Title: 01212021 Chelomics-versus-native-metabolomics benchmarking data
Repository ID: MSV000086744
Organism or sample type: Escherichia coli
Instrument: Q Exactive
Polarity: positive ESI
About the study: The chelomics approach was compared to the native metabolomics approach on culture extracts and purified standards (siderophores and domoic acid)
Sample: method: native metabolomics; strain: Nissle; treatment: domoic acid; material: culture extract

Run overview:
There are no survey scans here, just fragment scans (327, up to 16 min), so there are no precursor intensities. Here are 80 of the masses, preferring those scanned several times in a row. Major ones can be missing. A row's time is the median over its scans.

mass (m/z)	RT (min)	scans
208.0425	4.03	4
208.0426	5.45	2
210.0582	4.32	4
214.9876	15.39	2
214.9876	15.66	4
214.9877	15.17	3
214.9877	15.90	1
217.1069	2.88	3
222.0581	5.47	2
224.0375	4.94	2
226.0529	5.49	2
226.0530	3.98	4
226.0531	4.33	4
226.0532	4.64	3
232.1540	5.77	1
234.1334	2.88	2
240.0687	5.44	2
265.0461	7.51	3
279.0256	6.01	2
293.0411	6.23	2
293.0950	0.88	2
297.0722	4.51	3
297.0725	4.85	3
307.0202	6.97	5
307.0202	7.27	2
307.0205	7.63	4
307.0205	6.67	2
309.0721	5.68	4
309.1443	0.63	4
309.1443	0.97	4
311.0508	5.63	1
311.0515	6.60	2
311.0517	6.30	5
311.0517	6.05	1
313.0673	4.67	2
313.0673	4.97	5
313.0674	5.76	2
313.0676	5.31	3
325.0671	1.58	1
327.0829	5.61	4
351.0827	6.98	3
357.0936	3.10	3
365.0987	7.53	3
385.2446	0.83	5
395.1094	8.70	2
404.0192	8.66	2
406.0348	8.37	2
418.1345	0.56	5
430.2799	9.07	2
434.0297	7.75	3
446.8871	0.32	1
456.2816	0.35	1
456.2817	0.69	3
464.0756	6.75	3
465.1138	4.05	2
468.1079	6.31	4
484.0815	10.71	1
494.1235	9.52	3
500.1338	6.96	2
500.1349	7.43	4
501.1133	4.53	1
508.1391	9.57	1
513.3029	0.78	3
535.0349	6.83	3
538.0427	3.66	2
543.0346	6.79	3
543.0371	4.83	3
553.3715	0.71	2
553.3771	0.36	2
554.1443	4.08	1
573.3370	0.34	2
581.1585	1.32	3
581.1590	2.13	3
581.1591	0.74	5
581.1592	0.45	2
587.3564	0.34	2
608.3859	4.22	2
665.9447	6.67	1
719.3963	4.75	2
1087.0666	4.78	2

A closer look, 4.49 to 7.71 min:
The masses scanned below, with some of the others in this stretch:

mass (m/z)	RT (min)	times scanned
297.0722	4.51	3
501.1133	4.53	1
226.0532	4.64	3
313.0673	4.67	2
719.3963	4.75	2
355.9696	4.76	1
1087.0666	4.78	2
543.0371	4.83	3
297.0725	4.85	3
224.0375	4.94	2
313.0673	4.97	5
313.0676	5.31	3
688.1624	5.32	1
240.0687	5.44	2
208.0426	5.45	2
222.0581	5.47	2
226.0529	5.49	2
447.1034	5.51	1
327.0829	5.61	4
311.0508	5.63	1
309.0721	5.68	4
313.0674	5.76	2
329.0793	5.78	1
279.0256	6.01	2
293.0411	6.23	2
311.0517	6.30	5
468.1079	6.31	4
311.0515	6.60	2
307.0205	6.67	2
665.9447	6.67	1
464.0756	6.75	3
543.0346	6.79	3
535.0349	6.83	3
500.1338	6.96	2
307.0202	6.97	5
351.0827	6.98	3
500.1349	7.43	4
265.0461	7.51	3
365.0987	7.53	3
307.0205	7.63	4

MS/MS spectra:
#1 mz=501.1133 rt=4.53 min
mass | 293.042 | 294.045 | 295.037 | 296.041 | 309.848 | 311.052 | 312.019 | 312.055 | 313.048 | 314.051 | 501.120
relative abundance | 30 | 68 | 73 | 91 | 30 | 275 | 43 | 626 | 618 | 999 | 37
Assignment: No confident match or formula.

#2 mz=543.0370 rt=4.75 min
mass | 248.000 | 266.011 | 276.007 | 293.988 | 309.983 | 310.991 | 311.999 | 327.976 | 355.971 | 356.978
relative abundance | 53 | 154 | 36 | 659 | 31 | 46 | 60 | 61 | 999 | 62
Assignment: Likely inorganic or metal-containing ion.

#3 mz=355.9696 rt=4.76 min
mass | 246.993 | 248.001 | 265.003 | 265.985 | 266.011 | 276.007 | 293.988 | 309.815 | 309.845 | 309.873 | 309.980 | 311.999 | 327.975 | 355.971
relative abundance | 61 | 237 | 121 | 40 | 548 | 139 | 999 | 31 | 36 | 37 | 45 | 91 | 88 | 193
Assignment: Probably not a sample metabolite as such: iron adduct ion, FeC11H10NO9+.

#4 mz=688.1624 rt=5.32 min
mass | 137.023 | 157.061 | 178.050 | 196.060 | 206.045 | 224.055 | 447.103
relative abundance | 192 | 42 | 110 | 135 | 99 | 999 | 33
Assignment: [M+H]+ of C30H29N3O16, probably apo-Enterobactin, O=C(NC(COC(=O)C(COC(=O)C(CO)NC(=O)c1cccc(O)c1O)NC(=O)c1cccc(O)c1O)C(=O)O)c1cccc(O)c1O. Likely class: Peptidomimetics.
Chance of each structure for C30H29N3O16 [M+H]+:
apo-Enterobactin, O=C(NC(COC(=O)C(COC(=O)C(CO)NC(=O)c1cccc(O)c1O)NC(=O)c1cccc(O)c1O)C(=O)O)c1cccc(O)c1O: 72%
O=C(NC(CO)C(=O)N(C(=O)c1cccc(O)c1O)C(CO)C(=O)N(C(=O)c1cccc(O)c1O)C(CO)C(=O)O)c1cccc(O)c1O: 6%
O=C(NC(CO)C(=O)OCC(NC(=O)c1cccc(O)c1O)C(=O)OC(=O)C(CO)NC(=O)c1cccc(O)c1O)c1cccc(O)c1O: 5%
other: 17%
Assigned peaks:
137.023 C7H5O3+ from *C(=O)c1cccc(O)c1O
157.061 C6H9N2O3+
178.050 C9H8NO3+
196.060 C9H10NO4+ from *C(CO)NC(=O)c1cccc(O)c1O
206.045 C10H8NO4+
224.055 C10H10NO5+

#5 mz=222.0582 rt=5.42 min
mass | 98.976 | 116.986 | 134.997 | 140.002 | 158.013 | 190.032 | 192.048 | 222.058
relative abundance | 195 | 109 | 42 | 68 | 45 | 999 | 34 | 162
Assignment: Probably not a sample metabolite as such: calcium adduct ion, CaC5H16N3O2S+.

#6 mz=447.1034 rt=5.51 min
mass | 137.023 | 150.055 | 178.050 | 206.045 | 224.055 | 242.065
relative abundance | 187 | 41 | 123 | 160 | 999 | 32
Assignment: Ion formula probably C20H19N2O10+.
Assigned peaks:
137.023 C7H5O3+
150.055 C8H8NO2+
178.050 C9H8NO3+
206.045 C10H8NO4+
224.055 C10H10NO5+

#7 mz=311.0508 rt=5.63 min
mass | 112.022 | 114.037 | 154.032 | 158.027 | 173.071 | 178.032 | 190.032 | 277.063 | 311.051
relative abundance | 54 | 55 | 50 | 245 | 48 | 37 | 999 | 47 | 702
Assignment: [M+H]+ of C13H14N2O3S2, probably O=C(O)C1CSC(C2CSC(c3ccccc3O)=N2)N1. Likely class: Carboxylic acids and derivatives.
Chance of each structure for C13H14N2O3S2 [M+H]+:
O=C(O)C1CSC(C2CSC(c3ccccc3O)=N2)N1: 76%
other: 24%
Assigned peaks:
112.022 C5H6NS+ (C8H9NO3S lost)
114.037 C5H8NS+ (C8H7NO3S lost)
154.032 C7H8NOS+ (C6H7NO2S lost)
158.027 C6H8NO2S+ (C7H7NOS lost)
173.071 C10H9N2O+ (C3H6O2S2 lost)
190.032 C10H8NOS+ (C3H7NO2S lost)
277.063 C13H13N2O3S+ (H2S lost)
311.051 C13H15N2O3S2+ precursor

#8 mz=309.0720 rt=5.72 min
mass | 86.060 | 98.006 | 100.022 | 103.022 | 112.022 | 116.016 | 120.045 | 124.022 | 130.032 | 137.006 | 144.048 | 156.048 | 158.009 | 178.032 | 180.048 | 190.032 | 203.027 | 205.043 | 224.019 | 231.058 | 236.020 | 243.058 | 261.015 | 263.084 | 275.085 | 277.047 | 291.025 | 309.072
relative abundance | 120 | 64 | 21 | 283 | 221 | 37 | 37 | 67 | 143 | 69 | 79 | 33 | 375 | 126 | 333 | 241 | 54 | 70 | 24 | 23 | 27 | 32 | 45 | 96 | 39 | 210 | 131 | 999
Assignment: C14H17N2O2S2+; most likely C14H16N2O2S2 as [M+H]+. No structure assigned.
Assigned peaks:
86.060 C4H8NO+
98.006 C4H4NS+
100.022 C4H6NS+
103.022 C4H7OS+
112.022 C5H6NS+ (C9H11NO2S lost)
116.016 C4H6NOS+ (C10H11NOS lost)
120.045 C7H6NO+ (C7H11NOS2 lost)
124.022 C6H6NS+ (C8H11NO2S lost)
130.032 C5H8NOS+ (C9H9NOS lost)
137.006 C7H5OS+ (C7H12N2OS lost)
144.048 C6H10NOS+ (C8H7NOS lost)
156.048 C7H10NOS+ (C7H7NOS lost)
158.009 C6H8NS2+ (C8H9NO2 lost)
178.032 C9H8NOS+ (C5H9NOS lost)
180.048 C9H10NOS+ (C5H7NOS lost)
190.032 C10H8NOS+ (C4H9NOS lost)
203.027 C10H7N2OS+ (C4H10OS lost)
205.043 C10H9N2OS+ (C4H8OS lost)
231.058 C12H11N2OS+ (C2H6OS lost)
236.020 C11H10NOS2+ (C3H7NO lost)
243.058 C13H11N2OS+
261.015 C12H9N2OS2+
263.084 C13H15N2O2S+ (CH2S lost)
275.085 C14H15N2O2S+ (H2S lost)
277.047 C13H13N2OS2+ (CH4O lost)
309.072 C14H17N2O2S2+ precursor

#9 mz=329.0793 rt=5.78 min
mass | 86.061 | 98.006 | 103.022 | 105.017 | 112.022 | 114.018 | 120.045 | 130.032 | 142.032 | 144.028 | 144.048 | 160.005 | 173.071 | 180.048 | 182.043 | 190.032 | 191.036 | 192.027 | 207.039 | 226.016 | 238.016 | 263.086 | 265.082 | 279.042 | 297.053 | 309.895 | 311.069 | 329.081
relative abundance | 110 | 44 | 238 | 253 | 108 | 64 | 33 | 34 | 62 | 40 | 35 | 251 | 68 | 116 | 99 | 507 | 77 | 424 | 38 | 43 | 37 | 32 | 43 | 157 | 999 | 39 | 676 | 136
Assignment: Formula candidates: C11H18N2NaO6S+ 0.10. Precursor loses H2O to 311.069, CH4O to 297.053. Small ions: 114.018 C4H4NO3+, 86.061 C4H8NO+.

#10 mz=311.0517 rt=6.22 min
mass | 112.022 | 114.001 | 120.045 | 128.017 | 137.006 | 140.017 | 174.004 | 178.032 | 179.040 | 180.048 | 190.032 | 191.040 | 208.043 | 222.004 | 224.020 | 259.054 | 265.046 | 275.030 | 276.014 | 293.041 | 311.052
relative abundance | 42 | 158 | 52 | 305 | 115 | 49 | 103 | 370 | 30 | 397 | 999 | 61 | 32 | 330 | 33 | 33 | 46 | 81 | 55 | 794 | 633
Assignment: Tentatively O=C(O)C1CSC(C2CSC(c3ccccc3O)=N2)N1 (C13H14N2O3S2, [M+H]+).
Chance of each structure for C13H14N2O3S2 [M+H]+:
O=C(O)C1CSC(C2CSC(c3ccccc3O)=N2)N1: 69%
other: 31%
Assigned peaks:
112.022 C5H6NS+ (C8H9NO3S lost)
114.001 C4H4NOS+ (C9H11NO2S lost)
120.045 C7H6NO+ (C6H9NO2S2 lost)
128.017 C5H6NOS+ (C8H9NO2S lost)
137.006 C7H5OS+ (C6H10N2O2S lost)
140.017 C6H6NOS+ (C7H9NO2S lost)
174.004 C6H8NOS2+ (C7H7NO2 lost)
178.032 C9H8NOS+ (C4H7NO2S lost)
180.048 C9H10NOS+ (C4H5NO2S lost)
190.032 C10H8NOS+ (C3H7NO2S lost)
222.004 C10H8NOS2+ (C3H7NO2 lost)
265.046 C12H13N2OS2+ (CH2O2 lost)
275.030 C13H11N2OS2+ (2 H2O lost)
276.014 C13H10NO2S2+ (H2O + NH3 lost)
293.041 C13H13N2O2S2+ (H2O lost)
311.052 C13H15N2O3S2+ precursor

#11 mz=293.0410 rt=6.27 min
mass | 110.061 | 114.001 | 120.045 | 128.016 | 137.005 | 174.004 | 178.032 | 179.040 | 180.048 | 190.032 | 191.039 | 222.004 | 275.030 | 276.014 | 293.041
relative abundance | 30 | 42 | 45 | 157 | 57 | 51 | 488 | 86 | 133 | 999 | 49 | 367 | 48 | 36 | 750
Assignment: Elutes with scan 10, and together they fit one molecule, C13H14N2O3S2, as [M+H]+ there and [M+H-H2O]+ here. That would make the ion C13H13N2O2S2+.
Chance of each structure for C13H12N2O2S2 [M+H]+:
O=CC1=CSC(C2CSC(c3ccccc3O)=N2)N1 (in silico): 15%
other: 85%
Assigned peaks:
114.001 C4H4NOS+ (C9H9NOS lost)
120.045 C7H6NO+ (C6H7NOS2 lost)
128.016 C5H6NOS+ (C8H7NOS lost)
137.005 C7H5OS+ (C6H8N2OS lost)
174.004 C6H8NOS2+ (C7H5NO lost)
178.032 C9H8NOS+ (C4H5NOS lost)
180.048 C9H10NOS+ (C4H3NOS lost)
190.032 C10H8NOS+ (C3H5NOS lost)
222.004 C10H8NOS2+ (C3H5NO lost)
275.030 C13H11N2OS2+ (H2O lost)
293.041 C13H13N2O2S2+ precursor

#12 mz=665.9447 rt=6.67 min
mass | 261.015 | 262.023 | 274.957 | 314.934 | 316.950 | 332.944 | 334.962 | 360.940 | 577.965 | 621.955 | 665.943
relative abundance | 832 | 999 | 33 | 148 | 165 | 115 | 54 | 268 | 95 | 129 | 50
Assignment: Likely inorganic or metal-containing ion.

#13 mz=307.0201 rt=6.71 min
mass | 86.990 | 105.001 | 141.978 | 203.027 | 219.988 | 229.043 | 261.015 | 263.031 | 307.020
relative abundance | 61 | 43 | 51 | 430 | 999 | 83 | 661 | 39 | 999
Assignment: Tentatively O=C(O)C1CSC(c2csc(-c3ccccc3O)n2)=N1 (C13H10N2O3S2, [M+H]+). Likely class: Carboxylic acids and derivatives.
Chance of each structure for C13H10N2O3S2 [M+H]+:
O=C(O)C1CSC(c2csc(-c3ccccc3O)n2)=N1: 55%
C=COc1ccc2nc(C3=NC(C(=O)O)CS3)sc2c1: 6%
O=C(O)C1CSC(C=Cc2nc3ccc(O)cc3s2)=N1: 3%
other: 36%
Assigned peaks:
86.990 C3H3OS+
105.001 C3H5O2S+
141.978 C5H4NS2+ (C8H7NO3 lost)
203.027 C10H7N2OS+ (C3H4O2S lost)
219.988 C10H6NOS2+ (C3H5NO2 lost)
229.043 C12H9N2OS+ (CH2O2S lost)
261.015 C12H9N2OS2+ (CH2O2 lost)
307.020 C13H11N2O3S2+ precursor

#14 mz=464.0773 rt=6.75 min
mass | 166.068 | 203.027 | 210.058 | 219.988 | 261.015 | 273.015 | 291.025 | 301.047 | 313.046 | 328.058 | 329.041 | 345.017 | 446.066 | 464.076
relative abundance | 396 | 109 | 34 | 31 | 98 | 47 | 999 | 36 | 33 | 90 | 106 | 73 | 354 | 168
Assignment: C20H22N3O4S3+; most likely C20H21N3O4S3 as [M+H]+. No structure assigned.
Chance of each structure for C20H21N3O4S3 [M+H]+:
CC(C1=NC(C)(C(=O)O)CS1)C(O)C1CSC(c2csc(-c3ccccc3O)n2)=N1 (in silico): 15%
other: 85%
Assigned peaks:
166.068 C9H12NS+
203.027 C10H7N2OS+
261.015 C12H9N2OS2+
273.015 C13H9N2OS2+ (C7H13NO3S lost)
291.025 C13H11N2O2S2+ (C7H11NO2S lost)
328.058 C16H14N3OS2+ (C4H8O3S lost)
329.041 C16H13N2O2S2+ (C4H9NO2S lost)
446.066 C20H20N3O3S3+ (H2O lost)
464.076 C20H22N3O4S3+ precursor

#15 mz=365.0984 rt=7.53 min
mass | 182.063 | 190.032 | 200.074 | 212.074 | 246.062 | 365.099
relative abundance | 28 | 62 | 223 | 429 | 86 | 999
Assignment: Ion formula probably C17H21N2O3S2+.
Assigned peaks:
182.063 C9H12NOS+ (C8H9NO2S lost)
190.032 C10H8NOS+ (C7H13NO2S lost)
200.074 C9H14NO2S+ (C8H7NOS lost)
212.074 C10H14NO2S+ (C7H7NOS lost)
246.062 C10H16NO2S2+ (C7H5NO lost)
365.099 C17H21N2O3S2+ precursor

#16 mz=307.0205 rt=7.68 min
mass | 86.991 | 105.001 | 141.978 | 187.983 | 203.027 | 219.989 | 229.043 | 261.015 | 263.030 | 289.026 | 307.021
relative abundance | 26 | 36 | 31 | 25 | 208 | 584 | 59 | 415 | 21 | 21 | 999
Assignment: Tentatively O=C(O)C1CSC(c2csc(-c3ccccc3O)n2)=N1 (C13H10N2O3S2, [M+H]+). Likely class: Carboxylic acids and derivatives.
Chance of each structure for C13H10N2O3S2 [M+H]+:
O=C(O)C1CSC(c2csc(-c3ccccc3O)n2)=N1: 55%
C=COc1ccc2nc(C3=NC(C(=O)O)CS3)sc2c1: 6%
O=C(O)C1CSC(C=Cc2nc3ccc(O)cc3s2)=N1: 3%
other: 36%
Assigned peaks:
86.991 C3H3OS+
105.001 C3H5O2S+
141.978 C5H4NS2+ (C8H7NO3 lost)
187.983 C6H6NO2S2+ (C7H5NO lost)
203.027 C10H7N2OS+ (C3H4O2S lost)
219.989 C10H6NOS2+ (C3H5NO2 lost)
229.043 C12H9N2OS+ (CH2O2S lost)
261.015 C12H9N2OS2+ (CH2O2 lost)
307.021 C13H11N2O3S2+ precursor

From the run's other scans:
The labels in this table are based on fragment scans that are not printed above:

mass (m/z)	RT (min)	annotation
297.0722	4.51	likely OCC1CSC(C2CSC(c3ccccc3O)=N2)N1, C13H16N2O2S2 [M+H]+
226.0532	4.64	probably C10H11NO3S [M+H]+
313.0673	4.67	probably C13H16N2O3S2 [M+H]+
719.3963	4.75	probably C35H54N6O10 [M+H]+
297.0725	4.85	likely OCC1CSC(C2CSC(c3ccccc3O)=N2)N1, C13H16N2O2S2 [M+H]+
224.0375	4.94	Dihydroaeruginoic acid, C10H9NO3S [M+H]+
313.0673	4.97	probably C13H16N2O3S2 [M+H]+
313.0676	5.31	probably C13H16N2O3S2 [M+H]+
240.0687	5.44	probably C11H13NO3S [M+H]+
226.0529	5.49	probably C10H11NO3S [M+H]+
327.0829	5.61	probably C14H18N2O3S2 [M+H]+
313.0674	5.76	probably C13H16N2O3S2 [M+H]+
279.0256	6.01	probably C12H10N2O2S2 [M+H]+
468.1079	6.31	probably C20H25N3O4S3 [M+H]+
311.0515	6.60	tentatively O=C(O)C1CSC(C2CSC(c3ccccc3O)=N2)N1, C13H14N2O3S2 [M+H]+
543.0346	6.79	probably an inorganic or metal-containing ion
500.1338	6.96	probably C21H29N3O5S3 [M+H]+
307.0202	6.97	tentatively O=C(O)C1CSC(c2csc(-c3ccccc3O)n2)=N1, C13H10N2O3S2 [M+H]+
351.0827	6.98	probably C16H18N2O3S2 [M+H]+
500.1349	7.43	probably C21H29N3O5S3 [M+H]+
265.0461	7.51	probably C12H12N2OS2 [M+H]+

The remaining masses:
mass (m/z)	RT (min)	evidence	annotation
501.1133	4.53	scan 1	no label
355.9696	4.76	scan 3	probably an iron adduct ion
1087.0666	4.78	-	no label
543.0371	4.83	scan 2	probably an inorganic or metal-containing ion
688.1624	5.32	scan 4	likely apo-Enterobactin, C30H29N3O16 [M+H]+
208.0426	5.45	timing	probably [M+H-H2O]+ of the molecule that gives 226.0529 (C10H11NO3S)
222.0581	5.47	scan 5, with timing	probably [M+H-H2O]+ of the molecule that gives 240.0687 (C11H13NO3S)
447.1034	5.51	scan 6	tentatively C20H19N2O10+
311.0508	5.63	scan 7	likely O=C(O)C1CSC(C2CSC(c3ccccc3O)=N2)N1, C13H14N2O3S2 [M+H]+
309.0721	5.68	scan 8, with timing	probably [M+H-H2O]+ of the molecule that gives 327.0829 (C14H18N2O3S2)
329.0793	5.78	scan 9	no label
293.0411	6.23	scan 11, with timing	probably [M+H-H2O]+ of the molecule that gives 311.0517 (tentatively O=C(O)C1CSC(C2CSC(c3ccccc3O)=N2)N1)
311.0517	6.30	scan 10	tentatively O=C(O)C1CSC(C2CSC(c3ccccc3O)=N2)N1, C13H14N2O3S2 [M+H]+
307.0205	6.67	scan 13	tentatively O=C(O)C1CSC(c2csc(-c3ccccc3O)n2)=N1, C13H10N2O3S2 [M+H]+
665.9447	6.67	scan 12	probably an inorganic or metal-containing ion
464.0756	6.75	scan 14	probably C20H21N3O4S3 [M+H]+
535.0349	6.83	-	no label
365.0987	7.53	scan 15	tentatively C17H21N2O3S2+
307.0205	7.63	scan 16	tentatively O=C(O)C1CSC(c2csc(-c3ccccc3O)n2)=N1, C13H10N2O3S2 [M+H]+

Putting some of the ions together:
- At 5.44 min, 2 masses probably come from one molecule, C11H13NO3S: 240.0687 [M+H]+ and 222.0581 [M+H-H2O]+.
- At 5.49 min, 2 masses probably come from one molecule, C10H11NO3S: 226.0529 [M+H]+ and 208.0426 [M+H-H2O]+.
- At 5.61 min, 2 masses probably come from one molecule, C14H18N2O3S2: 327.0829 [M+H]+ and 309.0721 [M+H-H2O]+.
- At 6.30 min, 2 masses probably come from one molecule, tentatively O=C(O)C1CSC(C2CSC(c3ccccc3O)=N2)N1 (C13H14N2O3S2): 311.0517 [M+H]+ and 293.0411 [M+H-H2O]+.